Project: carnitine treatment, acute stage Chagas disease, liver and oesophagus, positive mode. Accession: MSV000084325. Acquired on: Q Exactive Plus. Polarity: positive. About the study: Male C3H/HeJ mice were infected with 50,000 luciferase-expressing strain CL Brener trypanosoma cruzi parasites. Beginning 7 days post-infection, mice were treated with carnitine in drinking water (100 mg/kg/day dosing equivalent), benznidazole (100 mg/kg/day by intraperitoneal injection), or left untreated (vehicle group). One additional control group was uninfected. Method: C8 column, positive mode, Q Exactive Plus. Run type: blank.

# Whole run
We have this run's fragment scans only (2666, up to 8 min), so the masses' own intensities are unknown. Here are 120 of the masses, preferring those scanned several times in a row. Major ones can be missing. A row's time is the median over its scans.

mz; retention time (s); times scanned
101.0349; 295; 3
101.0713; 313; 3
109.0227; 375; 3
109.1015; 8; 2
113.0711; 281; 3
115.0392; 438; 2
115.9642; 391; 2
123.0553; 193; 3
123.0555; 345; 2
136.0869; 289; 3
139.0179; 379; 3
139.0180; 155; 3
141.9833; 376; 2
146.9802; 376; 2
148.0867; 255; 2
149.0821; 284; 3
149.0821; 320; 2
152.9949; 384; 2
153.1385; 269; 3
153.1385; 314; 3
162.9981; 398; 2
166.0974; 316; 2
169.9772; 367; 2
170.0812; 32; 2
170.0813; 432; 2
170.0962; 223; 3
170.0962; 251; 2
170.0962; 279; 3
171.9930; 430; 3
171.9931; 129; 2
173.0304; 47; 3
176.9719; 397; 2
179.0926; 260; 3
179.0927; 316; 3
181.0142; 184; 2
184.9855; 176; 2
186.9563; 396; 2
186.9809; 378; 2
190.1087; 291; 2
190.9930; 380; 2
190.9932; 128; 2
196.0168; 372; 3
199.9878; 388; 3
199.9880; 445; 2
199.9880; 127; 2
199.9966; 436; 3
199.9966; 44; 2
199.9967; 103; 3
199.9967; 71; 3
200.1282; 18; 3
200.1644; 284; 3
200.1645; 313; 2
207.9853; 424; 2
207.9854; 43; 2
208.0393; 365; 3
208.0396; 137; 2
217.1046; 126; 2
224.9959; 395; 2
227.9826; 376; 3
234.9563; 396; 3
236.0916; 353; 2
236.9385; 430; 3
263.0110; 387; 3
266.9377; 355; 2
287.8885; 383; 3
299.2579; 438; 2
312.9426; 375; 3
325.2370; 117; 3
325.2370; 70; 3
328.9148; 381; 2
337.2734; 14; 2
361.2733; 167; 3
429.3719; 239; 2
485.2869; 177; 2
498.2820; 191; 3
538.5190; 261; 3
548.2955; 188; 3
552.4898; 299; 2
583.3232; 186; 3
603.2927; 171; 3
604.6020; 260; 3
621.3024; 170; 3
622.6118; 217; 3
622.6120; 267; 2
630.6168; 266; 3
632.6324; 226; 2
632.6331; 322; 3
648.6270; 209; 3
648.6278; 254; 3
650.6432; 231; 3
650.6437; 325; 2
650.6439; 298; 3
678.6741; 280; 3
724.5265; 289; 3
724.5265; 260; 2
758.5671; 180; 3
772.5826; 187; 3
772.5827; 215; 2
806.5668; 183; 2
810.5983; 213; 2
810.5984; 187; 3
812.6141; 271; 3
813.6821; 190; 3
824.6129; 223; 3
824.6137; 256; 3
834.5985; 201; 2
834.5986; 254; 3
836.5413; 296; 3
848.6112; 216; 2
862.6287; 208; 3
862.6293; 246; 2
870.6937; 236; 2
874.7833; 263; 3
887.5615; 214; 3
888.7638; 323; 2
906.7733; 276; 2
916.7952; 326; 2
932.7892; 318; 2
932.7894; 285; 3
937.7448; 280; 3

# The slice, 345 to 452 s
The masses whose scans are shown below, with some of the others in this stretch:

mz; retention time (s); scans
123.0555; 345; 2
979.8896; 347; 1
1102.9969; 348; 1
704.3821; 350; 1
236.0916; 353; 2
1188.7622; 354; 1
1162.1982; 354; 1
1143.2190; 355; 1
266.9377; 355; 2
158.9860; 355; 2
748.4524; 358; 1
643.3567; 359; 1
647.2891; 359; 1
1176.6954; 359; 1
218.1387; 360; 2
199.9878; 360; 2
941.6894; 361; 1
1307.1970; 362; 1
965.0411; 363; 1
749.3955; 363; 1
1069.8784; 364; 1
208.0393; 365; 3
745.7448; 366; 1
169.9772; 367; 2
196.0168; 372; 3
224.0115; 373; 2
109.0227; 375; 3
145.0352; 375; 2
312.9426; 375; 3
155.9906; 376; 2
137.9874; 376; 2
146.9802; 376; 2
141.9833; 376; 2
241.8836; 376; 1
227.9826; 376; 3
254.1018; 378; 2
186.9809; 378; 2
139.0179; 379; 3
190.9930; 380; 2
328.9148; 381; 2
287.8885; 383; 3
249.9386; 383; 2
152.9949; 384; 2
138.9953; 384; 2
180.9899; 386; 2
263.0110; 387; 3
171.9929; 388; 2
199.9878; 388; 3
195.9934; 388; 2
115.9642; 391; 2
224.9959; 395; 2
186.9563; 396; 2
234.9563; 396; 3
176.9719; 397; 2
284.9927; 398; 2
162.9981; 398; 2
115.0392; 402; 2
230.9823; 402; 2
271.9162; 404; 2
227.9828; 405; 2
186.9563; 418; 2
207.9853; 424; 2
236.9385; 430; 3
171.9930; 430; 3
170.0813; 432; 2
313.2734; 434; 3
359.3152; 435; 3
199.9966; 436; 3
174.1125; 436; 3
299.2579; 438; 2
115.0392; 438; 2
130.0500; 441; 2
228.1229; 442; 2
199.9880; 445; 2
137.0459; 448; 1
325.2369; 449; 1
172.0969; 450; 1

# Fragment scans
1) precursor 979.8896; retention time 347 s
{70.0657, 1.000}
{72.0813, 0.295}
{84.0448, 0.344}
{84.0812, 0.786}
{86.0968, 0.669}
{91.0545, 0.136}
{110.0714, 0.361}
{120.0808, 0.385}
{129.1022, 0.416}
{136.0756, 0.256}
Small ions: 136.0756 C8H10NO+, 129.1022 C6H13N2O+, 120.0808 C8H10N+, 110.0714 C5H8N3+, 91.0545 C7H7+, 86.0968 C5H12N+, 84.0812 C5H10N+, 84.0448 C4H6NO+, 72.0813 C4H10N+, 70.0657 C4H8N+. Commonly read as 136.0756 (tyrosine immonium), 120.0808 (phenylalanine immonium), 110.0714 (histidine immonium), though other structures fit. No formula scored well. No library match.

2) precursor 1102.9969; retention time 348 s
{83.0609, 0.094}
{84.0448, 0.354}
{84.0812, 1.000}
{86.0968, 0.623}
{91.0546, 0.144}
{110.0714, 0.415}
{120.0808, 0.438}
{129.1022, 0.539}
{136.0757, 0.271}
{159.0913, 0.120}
Small ions: 159.0913 C10H11N2+, 136.0757 C8H10NO+, 129.1022 C6H13N2O+, 120.0808 C8H10N+, 110.0714 C5H8N3+, 91.0546 C7H7+, 86.0968 C5H12N+, 84.0812 C5H10N+, 84.0448 C4H6NO+, 83.0609 C4H7N2+. Commonly read as 136.0757 (tyrosine immonium), 120.0808 (phenylalanine immonium), 110.0714 (histidine immonium), though other structures fit. No formula scored well. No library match.

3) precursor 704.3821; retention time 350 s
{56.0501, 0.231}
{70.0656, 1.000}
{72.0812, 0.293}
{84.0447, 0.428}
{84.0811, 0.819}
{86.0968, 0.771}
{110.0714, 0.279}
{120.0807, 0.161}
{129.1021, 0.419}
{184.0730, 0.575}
Small ions: 120.0807 C8H10N+, 110.0714 C5H8N3+, 86.0968 C5H12N+, 84.0811 C5H10N+, 84.0447 C4H6NO+, 72.0812 C4H10N+, 70.0656 C4H8N+, 56.0501 C3H6N+. Commonly read as 120.0807 (phenylalanine immonium), 110.0714 (histidine immonium), 84.0811 (lysine or pipecolate immonium), though other structures fit. No formula scored well. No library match.

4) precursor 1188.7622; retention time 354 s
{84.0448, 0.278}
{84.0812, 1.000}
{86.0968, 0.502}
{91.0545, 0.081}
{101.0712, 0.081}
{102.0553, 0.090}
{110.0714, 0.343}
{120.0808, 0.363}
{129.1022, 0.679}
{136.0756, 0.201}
Best ion formula, uncertain: C63H106N5O16+. Confidence 0.59.
Peaks: 84.0448 C4H6NO+ | 84.0812 C5H10N+ | 86.0968 C5H12N+ | 91.0545 C7H7+ | 101.0712 C4H9N2O+ | 102.0553 C4H8NO2+ | 110.0714 C5H8N3+ | 120.0808 C8H10N+ | 129.1022 C6H13N2O+ | 136.0756 C8H10NO+

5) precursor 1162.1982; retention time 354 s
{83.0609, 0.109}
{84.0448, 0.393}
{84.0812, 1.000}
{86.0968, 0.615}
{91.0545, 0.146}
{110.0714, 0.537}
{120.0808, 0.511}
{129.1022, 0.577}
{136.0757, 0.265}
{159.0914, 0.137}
Small ions: 159.0914 C10H11N2+, 136.0757 C8H10NO+, 129.1022 C6H13N2O+, 120.0808 C8H10N+, 110.0714 C5H8N3+, 91.0545 C7H7+, 86.0968 C5H12N+, 84.0812 C5H10N+, 84.0448 C4H6NO+, 83.0609 C4H7N2+. Commonly read as 136.0757 (tyrosine immonium), 120.0808 (phenylalanine immonium), 110.0714 (histidine immonium), though other structures fit. No formula scored well. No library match.

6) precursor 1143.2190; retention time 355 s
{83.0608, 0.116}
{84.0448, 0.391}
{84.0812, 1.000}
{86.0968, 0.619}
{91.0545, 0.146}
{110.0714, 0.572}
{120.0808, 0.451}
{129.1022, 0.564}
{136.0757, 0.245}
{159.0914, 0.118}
Small ions: 159.0914 C10H11N2+, 136.0757 C8H10NO+, 129.1022 C6H13N2O+, 120.0808 C8H10N+, 110.0714 C5H8N3+, 91.0545 C7H7+, 86.0968 C5H12N+, 84.0812 C5H10N+, 84.0448 C4H6NO+, 83.0608 C4H7N2+. Commonly read as 136.0757 (tyrosine immonium), 120.0808 (phenylalanine immonium), 110.0714 (histidine immonium), though other structures fit. No formula scored well. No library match.

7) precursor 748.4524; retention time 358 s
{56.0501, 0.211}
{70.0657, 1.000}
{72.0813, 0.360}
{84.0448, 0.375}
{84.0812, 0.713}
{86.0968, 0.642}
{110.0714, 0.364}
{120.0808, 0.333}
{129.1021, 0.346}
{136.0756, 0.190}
Small ions: 136.0756 C8H10NO+, 129.1021 C6H13N2O+, 120.0808 C8H10N+, 110.0714 C5H8N3+, 86.0968 C5H12N+, 84.0812 C5H10N+, 84.0448 C4H6NO+, 72.0813 C4H10N+, 70.0657 C4H8N+, 56.0501 C3H6N+. Commonly read as 136.0756 (tyrosine immonium), 120.0808 (phenylalanine immonium), 110.0714 (histidine immonium), though other structures fit. Tentative formulas, best first: C43H62N3O8+, score 0.08. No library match.

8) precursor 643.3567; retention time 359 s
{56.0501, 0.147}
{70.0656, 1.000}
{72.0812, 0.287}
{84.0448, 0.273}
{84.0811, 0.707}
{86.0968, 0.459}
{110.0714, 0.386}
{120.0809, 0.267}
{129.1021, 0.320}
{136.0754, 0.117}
Small ions: 120.0809 C8H10N+, 110.0714 C5H8N3+, 86.0968 C5H12N+, 84.0811 C5H10N+, 84.0448 C4H6NO+, 72.0812 C4H10N+, 70.0656 C4H8N+, 56.0501 C3H6N+. Commonly read as 120.0809 (phenylalanine immonium), 110.0714 (histidine immonium), 86.0968 (leucine or isoleucine immonium), though other structures fit. No formula scored well. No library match.

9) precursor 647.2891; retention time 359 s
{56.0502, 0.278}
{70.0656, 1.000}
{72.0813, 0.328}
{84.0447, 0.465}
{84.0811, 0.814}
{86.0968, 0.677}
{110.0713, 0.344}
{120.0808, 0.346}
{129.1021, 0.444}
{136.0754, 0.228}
Small ions: 120.0808 C8H10N+, 110.0713 C5H8N3+, 86.0968 C5H12N+, 84.0811 C5H10N+, 84.0447 C4H6NO+, 72.0813 C4H10N+, 70.0656 C4H8N+, 56.0502 C3H6N+. Commonly read as 120.0808 (phenylalanine immonium), 110.0713 (histidine immonium), 86.0968 (leucine or isoleucine immonium), though other structures fit. No formula scored well. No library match.

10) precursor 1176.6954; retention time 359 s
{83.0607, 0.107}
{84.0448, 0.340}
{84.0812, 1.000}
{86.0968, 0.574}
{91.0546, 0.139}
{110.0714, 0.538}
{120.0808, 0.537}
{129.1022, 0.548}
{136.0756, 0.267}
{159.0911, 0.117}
Small ions: 136.0756 C8H10NO+, 129.1022 C6H13N2O+, 120.0808 C8H10N+, 110.0714 C5H8N3+, 91.0546 C7H7+, 86.0968 C5H12N+, 84.0812 C5H10N+, 84.0448 C4H6NO+, 83.0607 C4H7N2+. Commonly read as 136.0756 (tyrosine immonium), 120.0808 (phenylalanine immonium), 110.0714 (histidine immonium), though other structures fit. No formula scored well. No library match.

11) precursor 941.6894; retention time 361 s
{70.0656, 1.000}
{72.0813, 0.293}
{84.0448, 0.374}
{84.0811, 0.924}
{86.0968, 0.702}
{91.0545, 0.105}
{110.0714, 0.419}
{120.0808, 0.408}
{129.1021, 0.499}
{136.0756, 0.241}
Small ions: 136.0756 C8H10NO+, 120.0808 C8H10N+, 110.0714 C5H8N3+, 91.0545 C7H7+, 86.0968 C5H12N+, 84.0811 C5H10N+, 84.0448 C4H6NO+, 72.0813 C4H10N+, 70.0656 C4H8N+. Commonly read as 136.0756 (tyrosine immonium), 120.0808 (phenylalanine immonium), 110.0714 (histidine immonium), though other structures fit. No formula scored well. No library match.

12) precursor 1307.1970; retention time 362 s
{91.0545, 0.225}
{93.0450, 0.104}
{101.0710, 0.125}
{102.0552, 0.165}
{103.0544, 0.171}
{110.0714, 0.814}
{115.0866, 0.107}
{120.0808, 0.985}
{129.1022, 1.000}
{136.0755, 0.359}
Small ions: 129.1022 C6H13N2O+, 120.0808 C8H10N+, 115.0866 C5H11N2O+, 110.0714 C5H8N3+, 103.0544 C8H7+, 102.0552 C4H8NO2+, 101.0710 C4H9N2O+, 93.0450 C5H5N2+, 91.0545 C7H7+. Commonly read as 120.0808 (phenylalanine immonium), 110.0714 (histidine immonium), 91.0545 (benzyl or tropylium), though other structures fit. No formula scored well. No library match.

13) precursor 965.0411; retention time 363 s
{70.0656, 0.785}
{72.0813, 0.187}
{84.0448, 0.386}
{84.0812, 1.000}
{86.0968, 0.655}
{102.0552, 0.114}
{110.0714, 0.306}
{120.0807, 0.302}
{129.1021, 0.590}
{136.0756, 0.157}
Small ions: 129.1021 C6H13N2O+, 120.0807 C8H10N+, 110.0714 C5H8N3+, 102.0552 C4H8NO2+, 86.0968 C5H12N+, 84.0812 C5H10N+, 84.0448 C4H6NO+, 72.0813 C4H10N+, 70.0656 C4H8N+. Commonly read as 120.0807 (phenylalanine immonium), 110.0714 (histidine immonium), 86.0968 (leucine or isoleucine immonium), though other structures fit. No formula scored well. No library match.

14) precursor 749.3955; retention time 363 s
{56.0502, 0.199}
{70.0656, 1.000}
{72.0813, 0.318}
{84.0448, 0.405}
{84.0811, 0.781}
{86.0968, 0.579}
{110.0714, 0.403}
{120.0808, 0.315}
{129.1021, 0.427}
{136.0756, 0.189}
Small ions: 136.0756 C8H10NO+, 120.0808 C8H10N+, 110.0714 C5H8N3+, 86.0968 C5H12N+, 84.0811 C5H10N+, 84.0448 C4H6NO+, 72.0813 C4H10N+, 70.0656 C4H8N+, 56.0502 C3H6N+. Commonly read as 136.0756 (tyrosine immonium), 120.0808 (phenylalanine immonium), 110.0714 (histidine immonium), though other structures fit. No formula scored well. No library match.

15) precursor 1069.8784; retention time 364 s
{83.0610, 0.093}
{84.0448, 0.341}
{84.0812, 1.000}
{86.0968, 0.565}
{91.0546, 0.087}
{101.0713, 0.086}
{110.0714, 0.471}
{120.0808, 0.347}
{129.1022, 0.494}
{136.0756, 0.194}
Small ions: 136.0756 C8H10NO+, 129.1022 C6H13N2O+, 120.0808 C8H10N+, 110.0714 C5H8N3+, 101.0713 C4H9N2O+, 91.0546 C7H7+, 86.0968 C5H12N+, 84.0812 C5H10N+, 84.0448 C4H6NO+, 83.0610 C4H7N2+. Commonly read as 136.0756 (tyrosine immonium), 120.0808 (phenylalanine immonium), 110.0714 (histidine immonium), though other structures fit. No formula scored well. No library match.

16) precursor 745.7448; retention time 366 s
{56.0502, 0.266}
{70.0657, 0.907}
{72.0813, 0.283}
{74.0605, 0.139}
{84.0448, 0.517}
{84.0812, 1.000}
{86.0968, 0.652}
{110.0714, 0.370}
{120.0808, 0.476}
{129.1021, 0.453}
Small ions: 120.0808 C8H10N+, 110.0714 C5H8N3+, 86.0968 C5H12N+, 84.0812 C5H10N+, 84.0448 C4H6NO+, 74.0605 C3H8NO+, 72.0813 C4H10N+, 70.0657 C4H8N+, 56.0502 C3H6N+. Commonly read as 120.0808 (phenylalanine immonium), 110.0714 (histidine immonium), 86.0968 (leucine or isoleucine immonium), though other structures fit. No formula scored well. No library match.

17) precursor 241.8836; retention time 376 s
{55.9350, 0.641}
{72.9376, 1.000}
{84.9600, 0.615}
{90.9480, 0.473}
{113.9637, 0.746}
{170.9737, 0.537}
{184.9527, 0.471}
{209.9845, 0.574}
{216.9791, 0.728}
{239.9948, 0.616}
Reads as inorganic or metal-containing ion. Confidence 0.65.

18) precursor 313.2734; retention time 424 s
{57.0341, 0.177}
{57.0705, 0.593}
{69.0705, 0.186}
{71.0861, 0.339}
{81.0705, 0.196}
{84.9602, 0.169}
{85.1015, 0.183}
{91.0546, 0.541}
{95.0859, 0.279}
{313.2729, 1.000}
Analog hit: MG 12:0 | [M+H-H2O]+ | delta +56.0626 | +C4H8. Ion formula C19H37O3+. Treat the relationship as a lead only.
Peaks: 57.0341 C3H5O+ | 57.0705 C4H9+ | 69.0705 C5H9+ | 71.0861 C5H11+ | 81.0705 C6H9+ | 85.1015 C6H13+ | 91.0546 C7H7+ | 95.0859 C7H11+ | 313.2729 precursor

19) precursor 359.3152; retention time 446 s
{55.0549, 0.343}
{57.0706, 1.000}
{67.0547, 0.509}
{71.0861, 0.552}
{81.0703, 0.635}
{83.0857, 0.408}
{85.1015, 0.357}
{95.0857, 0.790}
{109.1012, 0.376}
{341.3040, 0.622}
Tentatively the lipid MG 18:0 (C21H42O4, [M+H]+). Confidence 0.66.
Peaks: 55.0549 C4H7+ | 57.0706 C4H9+ | 67.0547 C5H7+ | 71.0861 C5H11+ | 81.0703 C6H9+ | 83.0857 C6H11+ | 85.1015 C6H13+ | 95.0857 C7H11+ | 109.1012 C8H13+

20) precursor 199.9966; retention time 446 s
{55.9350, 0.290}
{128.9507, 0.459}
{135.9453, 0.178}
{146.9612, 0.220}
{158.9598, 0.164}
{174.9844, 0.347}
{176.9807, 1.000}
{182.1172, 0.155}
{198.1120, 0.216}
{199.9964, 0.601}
Reads as inorganic or metal-containing ion. Confidence 0.80.

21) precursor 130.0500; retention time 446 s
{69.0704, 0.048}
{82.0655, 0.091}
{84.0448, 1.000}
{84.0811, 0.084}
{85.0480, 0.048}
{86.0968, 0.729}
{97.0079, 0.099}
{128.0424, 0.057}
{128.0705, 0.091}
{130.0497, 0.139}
[M+H]+ of C5H7NO3; probably Pyroglutamic acid, O=C1CCC(C(=O)O)N1 or a near isomer. Confidence 0.77. Class: Carboxylic acids and derivatives.
Candidates for C5H7NO3 [M+H]+, with the chance of each: Pyroglutamic acid, O=C1CCC(C(=O)O)N1 (0.41) | 4-hydroxy-2,3-dihydro-1H-pyrrole-2-carboxylic acid, O=C(O)C1CC(O)=CN1 (0.03) | not listed (0.56)
Peaks: 84.0448 C4H6NO+ (loss of CH2O2) | 130.0497 precursor

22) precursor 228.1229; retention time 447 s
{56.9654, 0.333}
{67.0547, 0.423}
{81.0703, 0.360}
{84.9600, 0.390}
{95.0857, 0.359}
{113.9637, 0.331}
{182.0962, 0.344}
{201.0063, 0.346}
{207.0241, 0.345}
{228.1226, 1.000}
Best ion formula, uncertain: C11H18NO4+. Confidence 0.69.
Peaks: 67.0547 C5H7+ | 81.0703 C6H9+ | 95.0857 C7H11+ | 228.1226 precursor

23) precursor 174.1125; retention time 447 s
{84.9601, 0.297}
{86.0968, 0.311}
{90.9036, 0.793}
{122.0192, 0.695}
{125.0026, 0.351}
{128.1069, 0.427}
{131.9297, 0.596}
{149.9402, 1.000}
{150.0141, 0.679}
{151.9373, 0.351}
Best ion formula, uncertain: C8H16NO3+. This spectrum alone may not be enough to confirm it. Much of the strong signal is not assigned to this ion.

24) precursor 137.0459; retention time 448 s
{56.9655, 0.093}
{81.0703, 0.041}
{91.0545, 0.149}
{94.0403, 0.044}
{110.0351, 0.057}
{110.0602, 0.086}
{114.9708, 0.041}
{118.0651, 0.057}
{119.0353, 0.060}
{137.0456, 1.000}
Ion C5H5N4O+, likely [M+H]+ of C5H4N4O; structure open.

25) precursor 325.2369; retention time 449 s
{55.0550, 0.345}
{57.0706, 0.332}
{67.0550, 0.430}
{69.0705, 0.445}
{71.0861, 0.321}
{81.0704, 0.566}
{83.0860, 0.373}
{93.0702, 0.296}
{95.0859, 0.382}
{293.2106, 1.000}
Tentatively the lipid FA 18:3;O2 methyl ester (C19H32O4, [M+H]+). Confidence 0.63.
Peaks: 55.0550 C4H7+ | 57.0706 C4H9+ | 67.0550 C5H7+ | 69.0705 C5H9+ | 71.0861 C5H11+ | 81.0704 C6H9+ | 83.0860 C6H11+ | 93.0702 C7H9+ | 95.0859 C7H11+ | 293.2106 C18H29O3+ (loss of CH4O)

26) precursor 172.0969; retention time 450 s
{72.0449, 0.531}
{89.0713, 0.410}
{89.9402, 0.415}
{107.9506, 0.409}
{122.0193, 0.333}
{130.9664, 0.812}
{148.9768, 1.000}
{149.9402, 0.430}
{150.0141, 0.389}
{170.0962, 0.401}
Best ion formula, uncertain: C8H14NO3+. This spectrum alone may not be enough to confirm it. Much of the strong signal is not assigned to this ion.

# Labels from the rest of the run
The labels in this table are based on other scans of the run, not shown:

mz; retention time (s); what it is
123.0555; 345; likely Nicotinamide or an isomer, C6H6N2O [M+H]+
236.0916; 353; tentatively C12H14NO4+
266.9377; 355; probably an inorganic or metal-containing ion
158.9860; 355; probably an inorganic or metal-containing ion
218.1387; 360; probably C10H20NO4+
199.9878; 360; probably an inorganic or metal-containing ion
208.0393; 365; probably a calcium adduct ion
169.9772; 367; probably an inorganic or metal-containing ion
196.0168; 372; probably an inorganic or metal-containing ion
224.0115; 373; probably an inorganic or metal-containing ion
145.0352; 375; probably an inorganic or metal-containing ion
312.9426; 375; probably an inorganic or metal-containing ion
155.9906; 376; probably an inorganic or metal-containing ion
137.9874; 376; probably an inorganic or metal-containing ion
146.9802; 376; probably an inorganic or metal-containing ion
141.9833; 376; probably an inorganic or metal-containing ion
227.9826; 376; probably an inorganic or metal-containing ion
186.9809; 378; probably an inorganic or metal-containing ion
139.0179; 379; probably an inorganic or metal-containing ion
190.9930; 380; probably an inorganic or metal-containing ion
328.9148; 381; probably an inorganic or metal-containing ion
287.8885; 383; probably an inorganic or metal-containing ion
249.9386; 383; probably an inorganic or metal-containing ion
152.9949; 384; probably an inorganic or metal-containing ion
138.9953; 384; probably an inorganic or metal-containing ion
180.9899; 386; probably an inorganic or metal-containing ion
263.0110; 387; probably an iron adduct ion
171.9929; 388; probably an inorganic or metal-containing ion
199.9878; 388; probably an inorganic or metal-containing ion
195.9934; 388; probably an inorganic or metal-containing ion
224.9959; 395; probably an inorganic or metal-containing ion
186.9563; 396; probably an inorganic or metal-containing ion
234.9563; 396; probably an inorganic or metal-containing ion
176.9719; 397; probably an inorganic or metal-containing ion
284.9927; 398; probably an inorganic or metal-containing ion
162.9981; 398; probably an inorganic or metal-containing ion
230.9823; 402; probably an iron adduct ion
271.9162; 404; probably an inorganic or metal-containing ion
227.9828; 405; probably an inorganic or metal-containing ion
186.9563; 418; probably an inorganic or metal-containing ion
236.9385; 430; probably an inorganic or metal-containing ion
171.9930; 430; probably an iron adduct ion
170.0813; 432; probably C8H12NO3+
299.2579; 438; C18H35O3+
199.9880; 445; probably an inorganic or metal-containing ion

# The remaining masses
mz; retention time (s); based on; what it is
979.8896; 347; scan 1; unknown
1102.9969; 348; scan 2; unknown
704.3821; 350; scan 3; unknown
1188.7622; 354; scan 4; tentatively C63H106N5O16+
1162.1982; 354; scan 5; unknown
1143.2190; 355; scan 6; unknown
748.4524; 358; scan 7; unknown
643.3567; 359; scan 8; unknown
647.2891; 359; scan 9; unknown
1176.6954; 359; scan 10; unknown
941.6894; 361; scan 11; unknown
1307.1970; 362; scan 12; unknown
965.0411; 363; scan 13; unknown
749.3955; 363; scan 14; unknown
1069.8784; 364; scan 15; unknown
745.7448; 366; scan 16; unknown
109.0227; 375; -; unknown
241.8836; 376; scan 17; probably an inorganic or metal-containing ion
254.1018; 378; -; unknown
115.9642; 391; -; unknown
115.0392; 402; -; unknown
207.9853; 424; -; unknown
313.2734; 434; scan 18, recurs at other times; C19H37O3+ (perhaps background, or a peak's tail)
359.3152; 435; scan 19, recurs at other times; tentatively MG 18:0, C21H42O4 [M+H]+ (perhaps background, or a peak's tail)
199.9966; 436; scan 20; probably an inorganic or metal-containing ion
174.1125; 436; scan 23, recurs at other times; tentatively C8H16NO3+ (the spectrum may be mixed) (perhaps background, or a peak's tail)
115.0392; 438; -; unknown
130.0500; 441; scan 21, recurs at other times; likely Pyroglutamic acid or an isomer, C5H7NO3 [M+H]+ (perhaps background, or a peak's tail)
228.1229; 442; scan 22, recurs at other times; tentatively C11H18NO4+ (perhaps background, or a peak's tail)
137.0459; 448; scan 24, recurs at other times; probably C5H4N4O [M+H]+ (perhaps background, or a peak's tail)
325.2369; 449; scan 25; tentatively FA 18:3;O2 methyl ester, C19H32O4 [M+H]+
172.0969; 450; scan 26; tentatively C8H14NO3+ (the spectrum may be mixed)